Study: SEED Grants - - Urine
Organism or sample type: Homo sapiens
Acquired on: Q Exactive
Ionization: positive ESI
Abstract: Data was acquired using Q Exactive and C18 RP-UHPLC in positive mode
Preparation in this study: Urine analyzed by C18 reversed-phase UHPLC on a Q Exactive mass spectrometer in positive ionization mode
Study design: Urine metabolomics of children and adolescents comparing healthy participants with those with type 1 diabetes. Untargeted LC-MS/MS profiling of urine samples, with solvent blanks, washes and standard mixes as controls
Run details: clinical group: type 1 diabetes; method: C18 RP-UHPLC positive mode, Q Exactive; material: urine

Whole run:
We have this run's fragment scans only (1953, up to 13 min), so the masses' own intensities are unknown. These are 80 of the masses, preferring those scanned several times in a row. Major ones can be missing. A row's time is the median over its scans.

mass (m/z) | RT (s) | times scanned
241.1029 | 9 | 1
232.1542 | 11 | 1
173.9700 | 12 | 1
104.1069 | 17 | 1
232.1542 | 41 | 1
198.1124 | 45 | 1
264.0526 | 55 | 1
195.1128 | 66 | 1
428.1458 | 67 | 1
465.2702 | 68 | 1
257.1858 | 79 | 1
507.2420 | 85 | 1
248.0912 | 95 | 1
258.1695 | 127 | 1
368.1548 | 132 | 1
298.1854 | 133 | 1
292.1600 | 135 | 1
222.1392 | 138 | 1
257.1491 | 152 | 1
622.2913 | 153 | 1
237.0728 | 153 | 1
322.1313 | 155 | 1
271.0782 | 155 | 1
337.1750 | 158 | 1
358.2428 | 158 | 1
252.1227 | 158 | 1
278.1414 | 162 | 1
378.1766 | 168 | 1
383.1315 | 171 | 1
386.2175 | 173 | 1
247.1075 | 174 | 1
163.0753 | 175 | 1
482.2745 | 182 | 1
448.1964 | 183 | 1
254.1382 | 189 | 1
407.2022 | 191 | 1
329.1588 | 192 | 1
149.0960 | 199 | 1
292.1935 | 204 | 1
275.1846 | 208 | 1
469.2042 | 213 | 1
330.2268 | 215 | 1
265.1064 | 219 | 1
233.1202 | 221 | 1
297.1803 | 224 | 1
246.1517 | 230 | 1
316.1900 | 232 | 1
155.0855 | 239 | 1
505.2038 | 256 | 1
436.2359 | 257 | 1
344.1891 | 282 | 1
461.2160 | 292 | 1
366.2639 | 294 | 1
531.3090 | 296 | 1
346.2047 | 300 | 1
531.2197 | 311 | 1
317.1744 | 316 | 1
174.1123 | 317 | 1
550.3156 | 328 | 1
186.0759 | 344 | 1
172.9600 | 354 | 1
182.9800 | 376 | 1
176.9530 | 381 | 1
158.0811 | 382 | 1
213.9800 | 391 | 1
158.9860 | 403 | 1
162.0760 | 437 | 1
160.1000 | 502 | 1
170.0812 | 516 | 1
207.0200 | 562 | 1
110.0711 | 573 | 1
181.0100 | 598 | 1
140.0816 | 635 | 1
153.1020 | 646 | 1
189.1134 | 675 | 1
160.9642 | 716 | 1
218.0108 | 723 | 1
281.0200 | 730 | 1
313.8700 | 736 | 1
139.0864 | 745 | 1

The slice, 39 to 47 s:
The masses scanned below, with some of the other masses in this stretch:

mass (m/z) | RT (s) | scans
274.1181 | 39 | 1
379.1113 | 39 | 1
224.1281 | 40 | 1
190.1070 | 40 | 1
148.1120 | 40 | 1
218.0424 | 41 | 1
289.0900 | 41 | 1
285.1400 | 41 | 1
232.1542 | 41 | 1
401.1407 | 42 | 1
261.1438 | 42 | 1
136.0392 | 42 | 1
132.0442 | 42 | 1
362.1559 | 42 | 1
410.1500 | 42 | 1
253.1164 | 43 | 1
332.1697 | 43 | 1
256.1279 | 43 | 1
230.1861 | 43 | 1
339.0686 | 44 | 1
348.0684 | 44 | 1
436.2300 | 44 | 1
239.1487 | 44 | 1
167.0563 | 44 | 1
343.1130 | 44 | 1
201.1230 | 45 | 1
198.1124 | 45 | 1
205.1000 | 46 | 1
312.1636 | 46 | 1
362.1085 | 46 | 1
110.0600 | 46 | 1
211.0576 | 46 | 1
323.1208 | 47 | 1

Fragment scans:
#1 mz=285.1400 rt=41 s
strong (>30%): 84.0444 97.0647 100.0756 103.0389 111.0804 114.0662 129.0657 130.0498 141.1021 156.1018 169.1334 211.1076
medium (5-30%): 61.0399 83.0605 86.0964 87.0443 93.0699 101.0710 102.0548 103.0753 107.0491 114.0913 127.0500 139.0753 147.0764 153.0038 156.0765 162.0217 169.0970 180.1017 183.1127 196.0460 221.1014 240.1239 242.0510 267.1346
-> Small ions: 169.1334 C9H17N2O+, 156.1018 C8H14NO2+, 147.0764 C5H11N2O3+, 141.1021 C7H13N2O+, 130.0498 C5H8NO3+, 129.0657 C5H9N2O2+, 111.0804 C7H11O+, 102.0548 C4H8NO2+, 101.0710 C4H9N2O+, 100.0756 C5H10NO+, 93.0699 C7H9+, 84.0444 C4H6NO+, 83.0605 C4H7N2+. Often a marker: 84.0444 (glutamate or glutamine fragment); isomers are possible.

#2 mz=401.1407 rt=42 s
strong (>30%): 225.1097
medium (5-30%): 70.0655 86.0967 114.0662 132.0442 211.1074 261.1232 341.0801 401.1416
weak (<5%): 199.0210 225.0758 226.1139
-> C16H26NaO10+; most likely C16H26O10 as [M+Na]+. No structure assigned. A better scan would help confirm this. (p = 0.90).
Peak formulas, by exact mass:
- 401.1416 C16H26NaO10+ precursor
- 225.1097 C10H18NaO4+
- 199.0210 C6H8NaO6+

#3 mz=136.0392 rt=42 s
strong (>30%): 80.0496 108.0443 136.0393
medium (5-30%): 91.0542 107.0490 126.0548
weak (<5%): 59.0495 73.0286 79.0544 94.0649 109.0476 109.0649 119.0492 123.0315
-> [M+H-H2O]+ of C7H7NO3; best candidate, uncertain: 5-Aminosalicylic acid, Nc1ccc(O)c(C(=O)O)c1. (p = 0.65). Likely class: Benzene and substituted derivatives.
Ranked candidates for C7H7NO3 [M+H-H2O]+:
- 5-Aminosalicylic acid, Nc1ccc(O)c(C(=O)O)c1, p=0.65
- 3-Hydroxyanthranilic acid, Nc1c(O)cccc1C(=O)O, p=0.06
- 3-aminosalicylic acid, Nc1cccc(C(=O)O)c1O, p=0.04
- not listed, p=0.25
Peak formulas, by exact mass:
- 136.0393 C7H6NO2+ precursor
- 108.0443 C6H6NO+ loss of CO
- 80.0496 C5H6N+ loss of C2O2

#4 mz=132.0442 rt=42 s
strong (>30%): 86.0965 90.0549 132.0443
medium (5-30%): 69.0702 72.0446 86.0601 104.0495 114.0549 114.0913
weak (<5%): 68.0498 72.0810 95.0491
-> Composition C8H6NO+; not identified further. This ion alone may not settle the call. Much of the strong signal is not assigned to this ion.

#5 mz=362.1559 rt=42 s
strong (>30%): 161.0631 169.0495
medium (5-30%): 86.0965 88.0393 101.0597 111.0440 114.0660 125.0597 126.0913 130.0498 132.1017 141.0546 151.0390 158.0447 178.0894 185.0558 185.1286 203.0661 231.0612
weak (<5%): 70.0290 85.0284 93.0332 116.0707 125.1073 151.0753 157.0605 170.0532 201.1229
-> Ion formula probably C14H24N3O8+. A better scan would help confirm this. (p = 0.56).
Ranked candidates for C14H23N3O8 [M+H]+:
- Asp-Asp-Leu, CC(C)CC(NC(=O)C(CC(=O)O)NC(=O)C(N)CC(=O)O)C(=O)O, p=0.08
- Asp-Asp-Ile, CCC(C)C(NC(=O)C(CC(=O)O)NC(=O)C(N)CC(=O)O)C(=O)O, p=0.07
- not listed, p=0.85
Peak formulas, by exact mass:
- 231.0612 C8H11N2O6+
- 203.0661 C7H11N2O5+
- 185.1286 C9H17N2O2+
- 185.0558 C7H9N2O4+
- 169.0495 C8H9O4+
- 158.0447 C6H8NO4+
- 157.0605 C6H9N2O3+
- 151.0390 C8H7O3+
- 141.0546 C7H9O3+
- 132.1017 C6H14NO2+
- 130.0498 C5H8NO3+
- 126.0913 C7H12NO+
- 125.0597 C7H9O2+
- 116.0707 C5H10NO2+
- 114.0660 C4H8N3O+
- 111.0440 C6H7O2+
- 101.0597 C5H9O2+
- 88.0393 C3H6NO2+
- 86.0965 C5H12N+
- 85.0284 C4H5O2+
- 70.0290 C3H4NO+

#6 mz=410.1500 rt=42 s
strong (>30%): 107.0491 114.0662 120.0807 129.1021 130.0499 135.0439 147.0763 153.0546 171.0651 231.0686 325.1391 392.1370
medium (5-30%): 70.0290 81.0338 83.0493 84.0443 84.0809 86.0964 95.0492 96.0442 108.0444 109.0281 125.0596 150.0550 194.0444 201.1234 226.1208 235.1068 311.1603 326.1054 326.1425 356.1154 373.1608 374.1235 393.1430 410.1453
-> Small ions: 153.0546 C8H9O3+, 147.0763 C5H11N2O3+, 130.0499 C5H8NO3+, 129.1021 C6H13N2O+, 125.0596 C7H9O2+, 120.0807 C8H10N+, 114.0662 C4H8N3O+, 108.0444 C6H6NO+, 107.0491 C7H7O+, 95.0492 C6H7O+, 86.0964 C5H12N+, 84.0809 C5H10N+, 84.0443 C4H6NO+, 83.0493 C5H7O+, 81.0338 C5H5O+, 70.0290 C3H4NO+. Often a marker: 120.0807 (phenylalanine immonium), 86.0964 (leucine or isoleucine immonium), 84.0809 (lysine or pipecolate immonium); isomers are possible.

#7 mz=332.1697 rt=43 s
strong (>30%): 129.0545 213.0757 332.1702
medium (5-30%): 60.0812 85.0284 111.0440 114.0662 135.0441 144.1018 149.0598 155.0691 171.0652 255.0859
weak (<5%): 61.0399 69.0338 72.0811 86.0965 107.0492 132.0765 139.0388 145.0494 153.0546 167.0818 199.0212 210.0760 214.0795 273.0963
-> Likely the lipid CAR 8:2;O3 (C15H25NO7, [M+H]+). (p = 0.73).
Peak formulas, by exact mass:
- 332.1702 C15H26NO7+ precursor
- 273.0963 C12H17O7+ loss of C3H9N
- 255.0859 C12H15O6+
- 213.0757 C10H13O5+
- 171.0652 C8H11O4+
- 153.0546 C8H9O3+
- 149.0598 C9H9O2+
- 144.1018 C7H14NO2+
- 139.0388 C7H7O3+
- 135.0441 C8H7O2+
- 129.0545 C6H9O3+
- 111.0440 C6H7O2+
- 107.0492 C7H7O+
- 86.0965 C5H12N+
- 85.0284 C4H5O2+
- 72.0811 C4H10N+
- 69.0338 C4H5O+
- 60.0812 C3H10N+

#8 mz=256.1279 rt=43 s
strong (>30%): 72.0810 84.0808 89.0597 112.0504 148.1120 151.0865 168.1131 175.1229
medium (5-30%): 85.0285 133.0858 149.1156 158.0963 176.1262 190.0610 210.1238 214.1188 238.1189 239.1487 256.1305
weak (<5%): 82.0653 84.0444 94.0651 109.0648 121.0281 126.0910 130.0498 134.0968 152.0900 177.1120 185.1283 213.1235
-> C11H18N3O4+; most likely C11H17N3O4 as [M+H]+. No structure assigned. (p = 0.82).
Ranked candidates for C11H17N3O4 [M+H]+:
- CC(=O)NC(CCCCNC(=O)CC#N)C(=O)O (in silico), p=0.21
- not listed, p=0.79
Peak formulas, by exact mass:
- 256.1305 C11H18N3O4+ precursor
- 238.1189 C11H16N3O3+ loss of H2O
- 214.1188 C9H16N3O3+ loss of C2H2O
- 210.1238 C10H16N3O2+ loss of CH2O2
- 190.0610 C9H8N3O2+
- 185.1283 C9H17N2O2+ loss of C2HNO2
- 168.1131 C8H14N3O+ loss of C3H4O3
- 151.0865 C8H11N2O+
- 148.1120 C10H14N+
- 133.0858 C6H13O3+
- 130.0498 C5H8NO3+
- 126.0910 C7H12NO+
- 121.0281 C7H5O2+
- 112.0504 C4H6N3O+
- 94.0651 C6H8N+
- 89.0597 C4H9O2+
- 85.0285 C4H5O2+
- 84.0808 C5H10N+
- 72.0810 C4H10N+

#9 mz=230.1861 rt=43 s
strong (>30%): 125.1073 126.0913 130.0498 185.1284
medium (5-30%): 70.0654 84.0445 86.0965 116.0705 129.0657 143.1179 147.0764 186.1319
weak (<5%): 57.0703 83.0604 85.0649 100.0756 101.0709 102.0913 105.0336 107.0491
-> Ion formula probably C11H24N3O2+. (p = 0.81).
Peak formulas, by exact mass:
- 185.1284 C9H17N2O2+ loss of C2H7N
- 143.1179 C7H15N2O+ loss of C4H9NO
- 129.0657 C5H9N2O2+
- 126.0913 C7H12NO+
- 125.1073 C7H13N2+
- 116.0705 C5H10NO2+
- 100.0756 C5H10NO+
- 86.0965 C5H12N+
- 84.0445 C4H6NO+
- 83.0604 C4H7N2+
- 70.0654 C4H8N+

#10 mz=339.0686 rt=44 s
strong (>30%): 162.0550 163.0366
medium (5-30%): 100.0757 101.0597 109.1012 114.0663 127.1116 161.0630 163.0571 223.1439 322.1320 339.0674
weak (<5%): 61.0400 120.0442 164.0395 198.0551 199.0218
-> Neutral losses: C6H8O6 to 163.0366. Small ions: 127.1116 C8H15O+, 109.1012 C8H13+, 101.0597 C5H9O2+, 100.0757 C5H10NO+.

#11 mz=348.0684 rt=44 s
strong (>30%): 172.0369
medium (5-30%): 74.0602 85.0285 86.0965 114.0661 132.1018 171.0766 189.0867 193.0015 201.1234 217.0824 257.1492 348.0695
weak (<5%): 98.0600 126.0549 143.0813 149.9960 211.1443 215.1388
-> C14H15NNaO8+; most likely C14H15NO8 as [M+Na]+. No structure assigned. (p = 0.83).
Ranked candidates for C14H15NO8 [M+Na]+:
- Dihyroxy-1H-indole glucuronide I, O=C(O)C1OC(Oc2cc3[nH]ccc3cc2O)C(O)C(O)C1O, p=0.08
- O=C1Nc2ccccc2C1OC1OC(C(=O)O)C(O)C(O)C1O (in silico), p=0.05
- not listed, p=0.87
Peak formulas, by exact mass:
- 348.0695 C14H15NNaO8+ precursor
- 217.0824 C11H14NaO3+
- 172.0369 C8H7NNaO2+
- 98.0600 C5H8NO+
- 85.0285 C4H5O2+
- 74.0602 C3H8NO+

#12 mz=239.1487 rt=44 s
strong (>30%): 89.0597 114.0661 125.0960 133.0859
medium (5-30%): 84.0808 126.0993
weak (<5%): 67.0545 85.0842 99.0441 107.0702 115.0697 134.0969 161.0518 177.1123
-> [M+H]+ of C10H22O6; a weak lead is pentaethylene glycol, OCCOCCOCCOCCOCCO or something close to it. (p = 0.58).
Ranked candidates for C10H22O6 [M+H]+:
- pentaethylene glycol, OCCOCCOCCOCCOCCO, p=0.43
- not listed, p=0.57
Peak formulas, by exact mass:
- 133.0859 C6H13O3+
- 125.0960 C8H13O+
- 89.0597 C4H9O2+

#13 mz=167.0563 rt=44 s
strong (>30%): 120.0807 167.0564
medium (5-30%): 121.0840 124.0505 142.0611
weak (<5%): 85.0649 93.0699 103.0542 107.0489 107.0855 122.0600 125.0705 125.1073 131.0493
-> C6H7N4O2+; most likely C6H6N4O2 as [M+H]+. No structure assigned.

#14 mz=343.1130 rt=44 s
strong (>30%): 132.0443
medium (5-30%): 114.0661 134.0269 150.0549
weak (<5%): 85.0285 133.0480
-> Elutes with scan 11, and together they fit one molecule, C14H15NO8, as [M+Na]+ there and [M+NH4]+ here. So this ion is probably C14H19N2O8+.
Ranked candidates for C14H15NO8 [M+NH4]+:
- O=C1Nc2ccccc2C1OC1OC(C(=O)O)C(O)C(O)C1O (in silico), p=0.15
- not listed, p=0.85
Peak formulas, by exact mass:
- 150.0549 C8H8NO2+
- 132.0443 C8H6NO+

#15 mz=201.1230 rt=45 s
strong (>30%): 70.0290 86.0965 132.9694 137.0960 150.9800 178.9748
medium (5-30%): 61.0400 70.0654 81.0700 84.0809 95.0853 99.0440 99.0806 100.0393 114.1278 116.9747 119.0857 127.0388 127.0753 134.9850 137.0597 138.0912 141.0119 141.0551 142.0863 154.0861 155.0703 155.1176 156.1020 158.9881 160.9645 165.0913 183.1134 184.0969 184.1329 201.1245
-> Ion formula probably C9H17N2O3+. (p = 0.78).
Peak formulas, by exact mass:
- 201.1245 C9H17N2O3+ precursor
- 184.0969 C9H14NO3+ loss of NH3
- 183.1134 C9H15N2O2+ loss of H2O
- 156.1020 C8H14NO2+ loss of CH3NO
- 155.1176 C8H15N2O+ loss of CH2O2
- 155.0703 C8H11O3+ loss of CH6N2
- 154.0861 C8H12NO2+ loss of CH5NO
- 142.0863 C7H12NO2+ loss of C2H5NO
- 141.0551 C7H9O3+ loss of C2H8N2
- 138.0912 C8H12NO+ loss of CH5NO2
- 137.0597 C8H9O2+
- 127.0753 C7H11O2+ loss of C2H6N2O
- 127.0388 C6H7O3+ loss of C3H10N2
- 114.1278 C7H16N+ loss of C2HNO3
- 100.0393 C4H6NO2+
- 99.0806 C6H11O+
- 99.0440 C5H7O2+
- 95.0853 C7H11+
- 86.0965 C5H12N+
- 84.0809 C5H10N+
- 81.0700 C6H9+
- 70.0654 C4H8N+
- 70.0290 C3H4NO+

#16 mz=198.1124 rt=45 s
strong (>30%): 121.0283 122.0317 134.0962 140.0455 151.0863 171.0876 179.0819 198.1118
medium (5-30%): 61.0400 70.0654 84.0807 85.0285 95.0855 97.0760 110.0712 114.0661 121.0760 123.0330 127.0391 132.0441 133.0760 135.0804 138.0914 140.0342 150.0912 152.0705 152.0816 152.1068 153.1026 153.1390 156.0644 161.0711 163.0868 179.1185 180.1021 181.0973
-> Ion formula probably C10H16NO3+.

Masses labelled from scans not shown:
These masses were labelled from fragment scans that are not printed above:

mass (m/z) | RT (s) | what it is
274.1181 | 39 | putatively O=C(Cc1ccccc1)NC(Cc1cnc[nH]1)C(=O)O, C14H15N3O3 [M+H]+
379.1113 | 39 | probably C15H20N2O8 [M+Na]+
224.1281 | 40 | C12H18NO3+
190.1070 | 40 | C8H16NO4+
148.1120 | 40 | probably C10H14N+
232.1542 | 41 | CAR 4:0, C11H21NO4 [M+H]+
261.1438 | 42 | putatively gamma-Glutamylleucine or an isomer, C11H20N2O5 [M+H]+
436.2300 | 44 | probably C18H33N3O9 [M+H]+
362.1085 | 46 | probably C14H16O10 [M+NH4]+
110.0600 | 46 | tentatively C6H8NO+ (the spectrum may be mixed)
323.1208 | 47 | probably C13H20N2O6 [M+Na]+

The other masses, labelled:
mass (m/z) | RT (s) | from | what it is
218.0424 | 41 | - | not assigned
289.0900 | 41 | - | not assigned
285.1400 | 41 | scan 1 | not assigned
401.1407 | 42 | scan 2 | probably C16H26O10 [M+Na]+
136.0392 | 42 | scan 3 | tentatively 5-Aminosalicylic acid, C7H7NO3 [M+H-H2O]+
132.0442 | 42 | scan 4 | probably C8H6NO+ (the spectrum may be mixed)
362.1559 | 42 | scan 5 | tentatively C14H24N3O8+
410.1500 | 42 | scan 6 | not assigned
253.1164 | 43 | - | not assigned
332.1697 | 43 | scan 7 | likely CAR 8:2;O3, C15H25NO7 [M+H]+
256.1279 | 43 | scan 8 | probably C11H17N3O4 [M+H]+
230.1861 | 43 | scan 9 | tentatively C11H24N3O2+
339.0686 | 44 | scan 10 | not assigned
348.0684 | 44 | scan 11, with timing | probably [M+Na]+ of the molecule that gives 343.1130 (C14H15NO8)
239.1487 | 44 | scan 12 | tentatively pentaethylene glycol or an isomer, C10H22O6 [M+H]+, usually a lab contaminant
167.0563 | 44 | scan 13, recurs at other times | probably C6H6N4O2 [M+H]+ (perhaps background, or a peak's tail)
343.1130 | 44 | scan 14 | probably C14H15NO8 [M+NH4]+
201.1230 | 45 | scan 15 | tentatively C9H17N2O3+
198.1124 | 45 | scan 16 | tentatively C10H16NO3+
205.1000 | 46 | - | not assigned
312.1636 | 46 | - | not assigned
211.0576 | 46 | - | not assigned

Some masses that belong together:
- At 44 s, 2 masses probably come from one molecule, C14H15NO8: 343.1130 [M+NH4]+ and 348.0684 [M+Na]+.